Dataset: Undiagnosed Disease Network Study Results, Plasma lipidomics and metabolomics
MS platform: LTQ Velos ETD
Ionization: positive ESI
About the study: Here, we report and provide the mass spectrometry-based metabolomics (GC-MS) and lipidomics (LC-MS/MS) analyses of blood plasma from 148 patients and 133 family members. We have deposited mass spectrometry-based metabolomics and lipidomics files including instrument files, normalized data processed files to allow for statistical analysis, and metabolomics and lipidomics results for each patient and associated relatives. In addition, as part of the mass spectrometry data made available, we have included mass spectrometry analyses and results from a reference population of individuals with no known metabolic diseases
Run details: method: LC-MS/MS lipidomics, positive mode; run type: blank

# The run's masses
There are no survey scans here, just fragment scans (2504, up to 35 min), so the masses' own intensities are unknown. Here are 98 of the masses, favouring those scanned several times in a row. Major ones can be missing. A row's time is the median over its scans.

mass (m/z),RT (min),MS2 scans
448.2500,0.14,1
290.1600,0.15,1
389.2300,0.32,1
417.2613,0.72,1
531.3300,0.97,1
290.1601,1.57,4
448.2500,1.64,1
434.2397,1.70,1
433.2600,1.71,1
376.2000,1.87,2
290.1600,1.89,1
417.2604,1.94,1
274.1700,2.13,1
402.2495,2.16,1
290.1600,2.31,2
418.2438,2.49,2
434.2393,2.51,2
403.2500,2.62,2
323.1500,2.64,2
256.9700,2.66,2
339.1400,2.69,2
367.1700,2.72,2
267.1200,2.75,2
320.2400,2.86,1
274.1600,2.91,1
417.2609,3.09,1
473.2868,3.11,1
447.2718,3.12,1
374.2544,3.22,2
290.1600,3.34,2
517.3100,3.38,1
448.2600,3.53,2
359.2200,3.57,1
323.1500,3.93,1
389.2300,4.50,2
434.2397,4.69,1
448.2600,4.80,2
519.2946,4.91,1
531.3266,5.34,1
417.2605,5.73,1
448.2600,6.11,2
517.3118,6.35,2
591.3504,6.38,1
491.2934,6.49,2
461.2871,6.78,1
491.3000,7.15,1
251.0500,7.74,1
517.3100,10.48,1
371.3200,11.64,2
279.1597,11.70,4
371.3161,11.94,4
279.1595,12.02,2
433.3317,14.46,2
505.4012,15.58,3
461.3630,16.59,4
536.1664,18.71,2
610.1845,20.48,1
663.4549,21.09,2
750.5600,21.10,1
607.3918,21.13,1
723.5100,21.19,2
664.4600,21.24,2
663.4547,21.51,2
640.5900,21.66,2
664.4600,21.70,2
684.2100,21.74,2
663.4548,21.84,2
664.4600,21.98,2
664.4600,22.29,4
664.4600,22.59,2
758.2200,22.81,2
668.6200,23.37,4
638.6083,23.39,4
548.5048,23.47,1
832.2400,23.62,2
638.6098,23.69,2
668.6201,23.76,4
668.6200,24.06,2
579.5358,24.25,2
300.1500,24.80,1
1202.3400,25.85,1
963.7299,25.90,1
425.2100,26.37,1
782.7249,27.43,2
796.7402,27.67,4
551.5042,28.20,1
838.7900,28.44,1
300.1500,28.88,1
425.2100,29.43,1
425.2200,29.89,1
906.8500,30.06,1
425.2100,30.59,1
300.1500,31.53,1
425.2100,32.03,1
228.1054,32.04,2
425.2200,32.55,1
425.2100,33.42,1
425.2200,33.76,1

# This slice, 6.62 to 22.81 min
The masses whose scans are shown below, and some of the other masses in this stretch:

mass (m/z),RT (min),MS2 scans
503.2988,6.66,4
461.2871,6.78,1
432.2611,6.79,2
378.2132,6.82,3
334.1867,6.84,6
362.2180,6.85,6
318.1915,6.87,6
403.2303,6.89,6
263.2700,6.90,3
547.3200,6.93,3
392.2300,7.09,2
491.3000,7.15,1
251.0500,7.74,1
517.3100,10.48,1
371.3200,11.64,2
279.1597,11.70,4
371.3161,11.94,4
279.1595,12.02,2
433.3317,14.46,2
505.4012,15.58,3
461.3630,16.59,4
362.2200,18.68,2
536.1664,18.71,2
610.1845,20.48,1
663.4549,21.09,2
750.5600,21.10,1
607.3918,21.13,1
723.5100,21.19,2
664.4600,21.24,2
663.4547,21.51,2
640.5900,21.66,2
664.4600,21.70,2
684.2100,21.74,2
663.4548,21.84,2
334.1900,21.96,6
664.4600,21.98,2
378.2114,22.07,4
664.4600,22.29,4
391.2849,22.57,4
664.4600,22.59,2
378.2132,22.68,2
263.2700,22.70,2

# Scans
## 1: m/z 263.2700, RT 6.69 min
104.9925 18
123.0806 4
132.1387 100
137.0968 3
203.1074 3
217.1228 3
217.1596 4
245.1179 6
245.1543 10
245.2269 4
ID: Tentative composition C14H35N2O2+.
Peaks: 132.1387 C7H18NO+ loss of C7H17NO

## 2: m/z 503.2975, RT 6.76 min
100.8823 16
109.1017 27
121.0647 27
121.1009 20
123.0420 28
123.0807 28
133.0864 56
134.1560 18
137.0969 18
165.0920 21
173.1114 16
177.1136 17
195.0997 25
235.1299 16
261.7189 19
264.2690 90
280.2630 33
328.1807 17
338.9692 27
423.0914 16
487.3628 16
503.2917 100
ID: Low-mass fragments fit 137.0969 C9H13O+, 133.0864 C6H13O3+, 123.0807 C8H11O+, 121.1009 C9H13+, 121.0647 C8H9O+, 109.1017 C8H13+. Possible markers: 133.0864 (polyethylene glycol unit).

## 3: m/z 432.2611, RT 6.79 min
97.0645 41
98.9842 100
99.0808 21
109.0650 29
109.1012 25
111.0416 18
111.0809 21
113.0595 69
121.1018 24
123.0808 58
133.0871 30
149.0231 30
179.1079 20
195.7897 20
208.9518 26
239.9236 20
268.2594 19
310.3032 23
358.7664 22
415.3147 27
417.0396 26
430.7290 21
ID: Low-mass fragments fit 123.0808 C8H11O+, 121.1018 C9H13+, 113.0595 C6H9O2+, 111.0809 C7H11O+, 109.1012 C8H13+, 109.0650 C7H9O+, 99.0808 C6H11O+.

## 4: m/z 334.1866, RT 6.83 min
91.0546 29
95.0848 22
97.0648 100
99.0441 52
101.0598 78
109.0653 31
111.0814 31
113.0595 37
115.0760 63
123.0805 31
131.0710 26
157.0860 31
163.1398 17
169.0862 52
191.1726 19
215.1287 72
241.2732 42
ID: Tentative composition C15H28NO7+. The call may need more than this one scan.
Peaks: 215.1287 C11H19O4+ loss of C4H9NO3; 169.0862 C9H13O3+ loss of C6H15NO4; 157.0860 C8H13O3+ loss of C7H15NO4; 131.0710 C6H11O3+; 123.0805 C8H11O+; 115.0760 C6H11O2+; 113.0595 C6H9O2+; 111.0814 C7H11O+; 109.0653 C7H9O+; 101.0598 C5H9O2+; 99.0441 C5H7O2+; 97.0648 C6H9O+; 95.0848 C7H11+; 91.0546 C7H7+

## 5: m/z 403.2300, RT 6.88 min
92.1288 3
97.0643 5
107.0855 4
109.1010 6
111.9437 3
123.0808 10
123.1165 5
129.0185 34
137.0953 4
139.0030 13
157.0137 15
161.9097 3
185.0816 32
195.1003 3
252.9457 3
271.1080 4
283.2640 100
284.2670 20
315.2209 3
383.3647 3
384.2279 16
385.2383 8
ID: Low-mass fragments fit 157.0137 C6H5O5+, 129.0185 C5H5O4+, 123.1165 C9H15+, 123.0808 C8H11O+, 109.1010 C8H13+.

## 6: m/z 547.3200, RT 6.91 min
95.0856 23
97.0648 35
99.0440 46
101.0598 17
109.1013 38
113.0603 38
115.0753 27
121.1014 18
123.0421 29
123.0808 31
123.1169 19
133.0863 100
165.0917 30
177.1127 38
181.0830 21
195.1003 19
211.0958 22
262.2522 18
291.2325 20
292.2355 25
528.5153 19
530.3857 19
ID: Low-mass fragments fit 165.0917 C10H13O2+, 133.0863 C6H13O3+, 123.1169 C9H15+, 123.0808 C8H11O+, 121.1014 C9H13+, 115.0753 C6H11O2+, 113.0603 C6H9O2+, 109.1013 C8H13+, 101.0598 C5H9O2+, 99.0440 C5H7O2+, 97.0648 C6H9O+, 95.0856 C7H11+. Possible markers: 133.0863 (polyethylene glycol unit).

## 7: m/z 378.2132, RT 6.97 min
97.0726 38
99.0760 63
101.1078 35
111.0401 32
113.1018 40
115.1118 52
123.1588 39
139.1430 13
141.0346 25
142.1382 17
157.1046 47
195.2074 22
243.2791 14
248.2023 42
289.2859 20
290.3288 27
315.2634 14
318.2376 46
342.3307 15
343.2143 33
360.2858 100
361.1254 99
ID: Low-mass fragments fit 115.1118 C7H15O+, 101.1078 C5H13N2+.

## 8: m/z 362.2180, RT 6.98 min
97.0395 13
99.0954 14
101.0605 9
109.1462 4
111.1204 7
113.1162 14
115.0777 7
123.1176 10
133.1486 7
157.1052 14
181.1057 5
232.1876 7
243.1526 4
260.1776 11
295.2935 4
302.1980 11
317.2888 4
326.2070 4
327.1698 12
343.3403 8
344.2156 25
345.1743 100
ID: The ion is C17H32NO7+. A better scan would help confirm this. Much of the strong signal is not assigned to this ion.

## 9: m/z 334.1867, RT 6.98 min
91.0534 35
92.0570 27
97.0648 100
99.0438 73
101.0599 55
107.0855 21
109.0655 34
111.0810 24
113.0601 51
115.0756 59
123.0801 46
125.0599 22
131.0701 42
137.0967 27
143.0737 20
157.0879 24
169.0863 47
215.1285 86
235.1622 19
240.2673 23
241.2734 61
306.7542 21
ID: The ion is C15H28NO7+. A better scan would help confirm this.
Peaks: 215.1285 C11H19O4+ loss of C4H9NO3; 169.0863 C9H13O3+ loss of C6H15NO4; 157.0879 C11H11N+•; 137.0967 C9H13O+ loss of C6H15NO6; 131.0701 C6H11O3+; 125.0599 C7H9O2+; 123.0801 C8H11O+; 115.0756 C6H11O2+; 113.0601 C6H9O2+; 111.0810 C7H11O+; 109.0655 C7H9O+; 107.0855 C8H11+; 101.0599 C5H9O2+; 99.0438 C5H7O2+; 97.0648 C6H9O+; 91.0534 C7H7+

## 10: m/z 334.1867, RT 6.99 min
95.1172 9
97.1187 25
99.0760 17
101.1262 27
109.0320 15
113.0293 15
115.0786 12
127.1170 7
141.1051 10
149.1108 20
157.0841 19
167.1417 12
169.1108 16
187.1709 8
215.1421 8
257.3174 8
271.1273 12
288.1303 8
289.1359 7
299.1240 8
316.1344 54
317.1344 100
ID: The ion is C15H28NO7+. A better scan would help confirm this. Much of the strong signal is not assigned to this ion.

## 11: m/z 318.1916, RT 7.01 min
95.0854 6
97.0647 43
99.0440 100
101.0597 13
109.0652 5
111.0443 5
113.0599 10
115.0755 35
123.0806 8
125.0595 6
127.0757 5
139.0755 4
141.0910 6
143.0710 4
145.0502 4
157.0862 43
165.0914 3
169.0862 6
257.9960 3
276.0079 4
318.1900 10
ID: C15H28NO6+; most likely C15H24O6 as [M+NH4]+. No structure assigned.
Possible structures for C15H24O6 [M+NH4]+ (probability): CC=COC1C(C2COC(C)(C)O2)OC2OC(C)(C)OC21: 11%; other: 89%
Peaks: 318.1900 C15H28NO6+ (precursor); 169.0862 C9H13O3+ loss of C6H15NO3; 157.0862 C8H13O3+ loss of C7H15NO3; 145.0502 C6H9O4+ loss of C9H19NO2; 141.0910 C8H13O2+ loss of C7H15NO4; 127.0757 C7H11O2+ loss of C8H17NO4; 125.0595 C7H9O2+ loss of C8H19NO4; 123.0806 C8H11O+ loss of C7H17NO5; 115.0755 C6H11O2+; 113.0599 C6H9O2+; 111.0443 C6H7O2+; 109.0652 C7H9O+; 101.0597 C5H9O2+; 99.0440 C5H7O2+; 97.0647 C6H9O+; 95.0854 C7H11+

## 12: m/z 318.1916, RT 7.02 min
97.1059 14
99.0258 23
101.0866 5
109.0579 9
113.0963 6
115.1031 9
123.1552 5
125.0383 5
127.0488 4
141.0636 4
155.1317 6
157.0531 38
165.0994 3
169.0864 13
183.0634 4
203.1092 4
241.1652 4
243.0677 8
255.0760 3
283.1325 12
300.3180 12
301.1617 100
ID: Tentative composition C15H28NO6+. A better scan would help confirm this.

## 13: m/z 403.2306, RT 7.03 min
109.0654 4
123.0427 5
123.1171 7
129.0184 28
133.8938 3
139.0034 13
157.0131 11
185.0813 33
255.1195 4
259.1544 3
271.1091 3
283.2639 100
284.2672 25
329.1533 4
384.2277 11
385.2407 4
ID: Low-mass fragments fit 129.0184 C5H5O4+, 123.1171 C9H15+.

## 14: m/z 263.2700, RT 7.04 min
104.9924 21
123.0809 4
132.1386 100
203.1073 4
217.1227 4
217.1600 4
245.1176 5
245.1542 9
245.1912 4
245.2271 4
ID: Tentative composition C14H35N2O2+.
Peaks: 132.1386 C7H18NO+ loss of C7H17NO

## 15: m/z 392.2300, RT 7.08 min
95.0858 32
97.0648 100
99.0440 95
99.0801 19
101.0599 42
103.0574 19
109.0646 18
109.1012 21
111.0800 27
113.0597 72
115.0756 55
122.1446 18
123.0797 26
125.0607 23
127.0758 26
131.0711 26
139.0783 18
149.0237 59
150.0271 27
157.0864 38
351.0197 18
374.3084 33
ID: Tentative composition C18H34NO8+. A better scan would help confirm this.
Peaks: 157.0864 C8H13O3+; 149.0237 C8H5O3+; 131.0711 C6H11O3+; 127.0758 C7H11O2+; 125.0607 C7H9O2+; 123.0797 C8H11O+; 115.0756 C6H11O2+; 113.0597 C6H9O2+; 111.0800 C7H11O+; 109.1012 C8H13+; 109.0646 C7H9O+; 101.0599 C5H9O2+; 99.0801 C6H11O+; 99.0440 C5H7O2+; 97.0648 C6H9O+; 95.0858 C7H11+

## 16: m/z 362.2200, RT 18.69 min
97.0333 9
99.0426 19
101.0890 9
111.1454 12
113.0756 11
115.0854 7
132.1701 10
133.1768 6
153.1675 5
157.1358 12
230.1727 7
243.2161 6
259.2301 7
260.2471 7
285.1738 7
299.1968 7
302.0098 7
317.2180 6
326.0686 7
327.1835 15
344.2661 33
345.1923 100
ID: Precursor loses NH3 to 345.1923, H2O + NH3 to 327.1835.

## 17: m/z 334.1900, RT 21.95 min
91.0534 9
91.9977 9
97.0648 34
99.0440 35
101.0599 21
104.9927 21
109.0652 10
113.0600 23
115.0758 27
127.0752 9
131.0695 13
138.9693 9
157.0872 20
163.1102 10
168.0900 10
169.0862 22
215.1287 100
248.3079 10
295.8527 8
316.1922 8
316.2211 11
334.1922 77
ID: Low-mass fragments fit 115.0758 C6H11O2+, 113.0600 C6H9O2+, 109.0652 C7H9O+, 101.0599 C5H9O2+, 99.0440 C5H7O2+, 97.0648 C6H9O+.

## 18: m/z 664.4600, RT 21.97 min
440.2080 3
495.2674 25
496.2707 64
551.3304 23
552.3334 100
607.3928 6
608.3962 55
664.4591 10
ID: Candidate ion formulas, none certain: C41H62NO6+, score 0.12. Precursor loses C4H8 to 608.3962.

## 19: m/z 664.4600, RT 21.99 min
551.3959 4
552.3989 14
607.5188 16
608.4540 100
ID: Tentative composition C42H64O4P+. What was isolated is the M+1 isotope of that ion.

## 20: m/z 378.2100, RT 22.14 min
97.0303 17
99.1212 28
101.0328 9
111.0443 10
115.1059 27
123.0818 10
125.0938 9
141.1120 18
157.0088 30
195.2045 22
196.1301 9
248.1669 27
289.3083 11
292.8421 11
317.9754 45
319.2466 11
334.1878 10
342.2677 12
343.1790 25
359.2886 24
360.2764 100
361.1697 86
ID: Low-mass fragments fit 111.0443 C6H7O2+.

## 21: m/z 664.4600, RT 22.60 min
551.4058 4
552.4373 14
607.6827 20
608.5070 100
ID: Tentative composition C42H64O4P+. What was isolated is the M+1 isotope of that ion.

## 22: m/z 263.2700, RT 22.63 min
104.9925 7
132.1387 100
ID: Tentative composition C14H35N2O2+.
Peaks: 132.1387 C7H18NO+ loss of C7H17NO

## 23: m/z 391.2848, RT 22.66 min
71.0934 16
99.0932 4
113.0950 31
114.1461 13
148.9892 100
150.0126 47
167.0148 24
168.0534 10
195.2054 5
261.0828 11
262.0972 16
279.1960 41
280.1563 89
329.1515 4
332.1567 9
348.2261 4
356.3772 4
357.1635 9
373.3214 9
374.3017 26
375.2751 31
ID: Tentative composition C24H39O4+. Much of the strong signal is not assigned to this ion.

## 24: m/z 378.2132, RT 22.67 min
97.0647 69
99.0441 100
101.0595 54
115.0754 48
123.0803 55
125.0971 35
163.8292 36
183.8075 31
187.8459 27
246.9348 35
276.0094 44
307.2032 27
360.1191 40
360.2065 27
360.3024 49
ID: Tentative composition C17H32NO8+. A better scan would help confirm this.
Peaks: 125.0971 C8H13O+; 123.0803 C8H11O+; 115.0754 C6H11O2+; 101.0595 C5H9O2+; 99.0441 C5H7O2+; 97.0647 C6H9O+

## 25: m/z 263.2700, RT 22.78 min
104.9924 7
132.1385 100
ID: Tentative composition C14H35N2O2+.
Peaks: 132.1385 C7H18NO+ loss of C7H17NO

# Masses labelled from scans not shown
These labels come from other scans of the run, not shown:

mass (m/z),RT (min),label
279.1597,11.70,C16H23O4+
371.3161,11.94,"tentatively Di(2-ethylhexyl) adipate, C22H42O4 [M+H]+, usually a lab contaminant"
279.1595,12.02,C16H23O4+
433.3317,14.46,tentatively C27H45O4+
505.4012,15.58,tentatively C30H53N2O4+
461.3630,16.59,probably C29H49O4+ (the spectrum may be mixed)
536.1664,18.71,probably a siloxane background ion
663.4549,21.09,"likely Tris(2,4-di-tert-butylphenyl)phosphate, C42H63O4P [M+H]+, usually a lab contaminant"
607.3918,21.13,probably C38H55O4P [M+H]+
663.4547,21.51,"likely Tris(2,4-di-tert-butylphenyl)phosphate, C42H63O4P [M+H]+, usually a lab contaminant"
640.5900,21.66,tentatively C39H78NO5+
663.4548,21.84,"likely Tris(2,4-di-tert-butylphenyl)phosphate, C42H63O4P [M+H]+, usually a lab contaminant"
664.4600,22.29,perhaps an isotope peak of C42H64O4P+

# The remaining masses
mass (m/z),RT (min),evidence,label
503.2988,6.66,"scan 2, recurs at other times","unassigned (perhaps background, or a peak's tail)"
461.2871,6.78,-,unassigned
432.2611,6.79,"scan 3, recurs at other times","unassigned (perhaps background, or a peak's tail)"
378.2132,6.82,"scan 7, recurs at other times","unassigned (perhaps background, or a peak's tail)"
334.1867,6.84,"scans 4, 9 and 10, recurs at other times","tentatively C15H28NO7+ (perhaps background, or a peak's tail)"
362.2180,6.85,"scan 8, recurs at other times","probably C17H32NO7+ (the spectrum may be mixed) (perhaps background, or a peak's tail)"
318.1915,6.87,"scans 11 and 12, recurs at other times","probably C15H24O6 [M+NH4]+ (perhaps background, or a peak's tail)"
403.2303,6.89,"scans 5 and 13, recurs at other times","unassigned (perhaps background, or a peak's tail)"
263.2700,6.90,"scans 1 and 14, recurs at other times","tentatively C14H35N2O2+ (perhaps background, or a peak's tail)"
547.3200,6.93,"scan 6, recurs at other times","unassigned (perhaps background, or a peak's tail)"
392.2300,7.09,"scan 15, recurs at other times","tentatively C18H34NO8+ (perhaps background, or a peak's tail)"
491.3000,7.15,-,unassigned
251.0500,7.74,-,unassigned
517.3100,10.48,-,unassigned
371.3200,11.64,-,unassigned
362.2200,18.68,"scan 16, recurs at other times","unassigned (perhaps background, or a peak's tail)"
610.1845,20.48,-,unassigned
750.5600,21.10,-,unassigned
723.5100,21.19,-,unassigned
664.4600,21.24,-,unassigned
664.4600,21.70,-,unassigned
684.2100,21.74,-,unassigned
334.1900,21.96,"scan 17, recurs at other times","unassigned (perhaps background, or a peak's tail)"
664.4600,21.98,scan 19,perhaps an isotope peak of C42H64O4P+
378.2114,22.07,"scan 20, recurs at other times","unassigned (perhaps background, or a peak's tail)"
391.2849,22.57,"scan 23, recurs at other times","tentatively C24H39O4+ (the spectrum may be mixed) (perhaps background, or a peak's tail)"
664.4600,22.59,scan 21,perhaps an isotope peak of C42H64O4P+
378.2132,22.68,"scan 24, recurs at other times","tentatively C17H32NO8+ (perhaps background, or a peak's tail)"
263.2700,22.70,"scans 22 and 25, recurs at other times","tentatively C14H35N2O2+ (perhaps background, or a peak's tail)"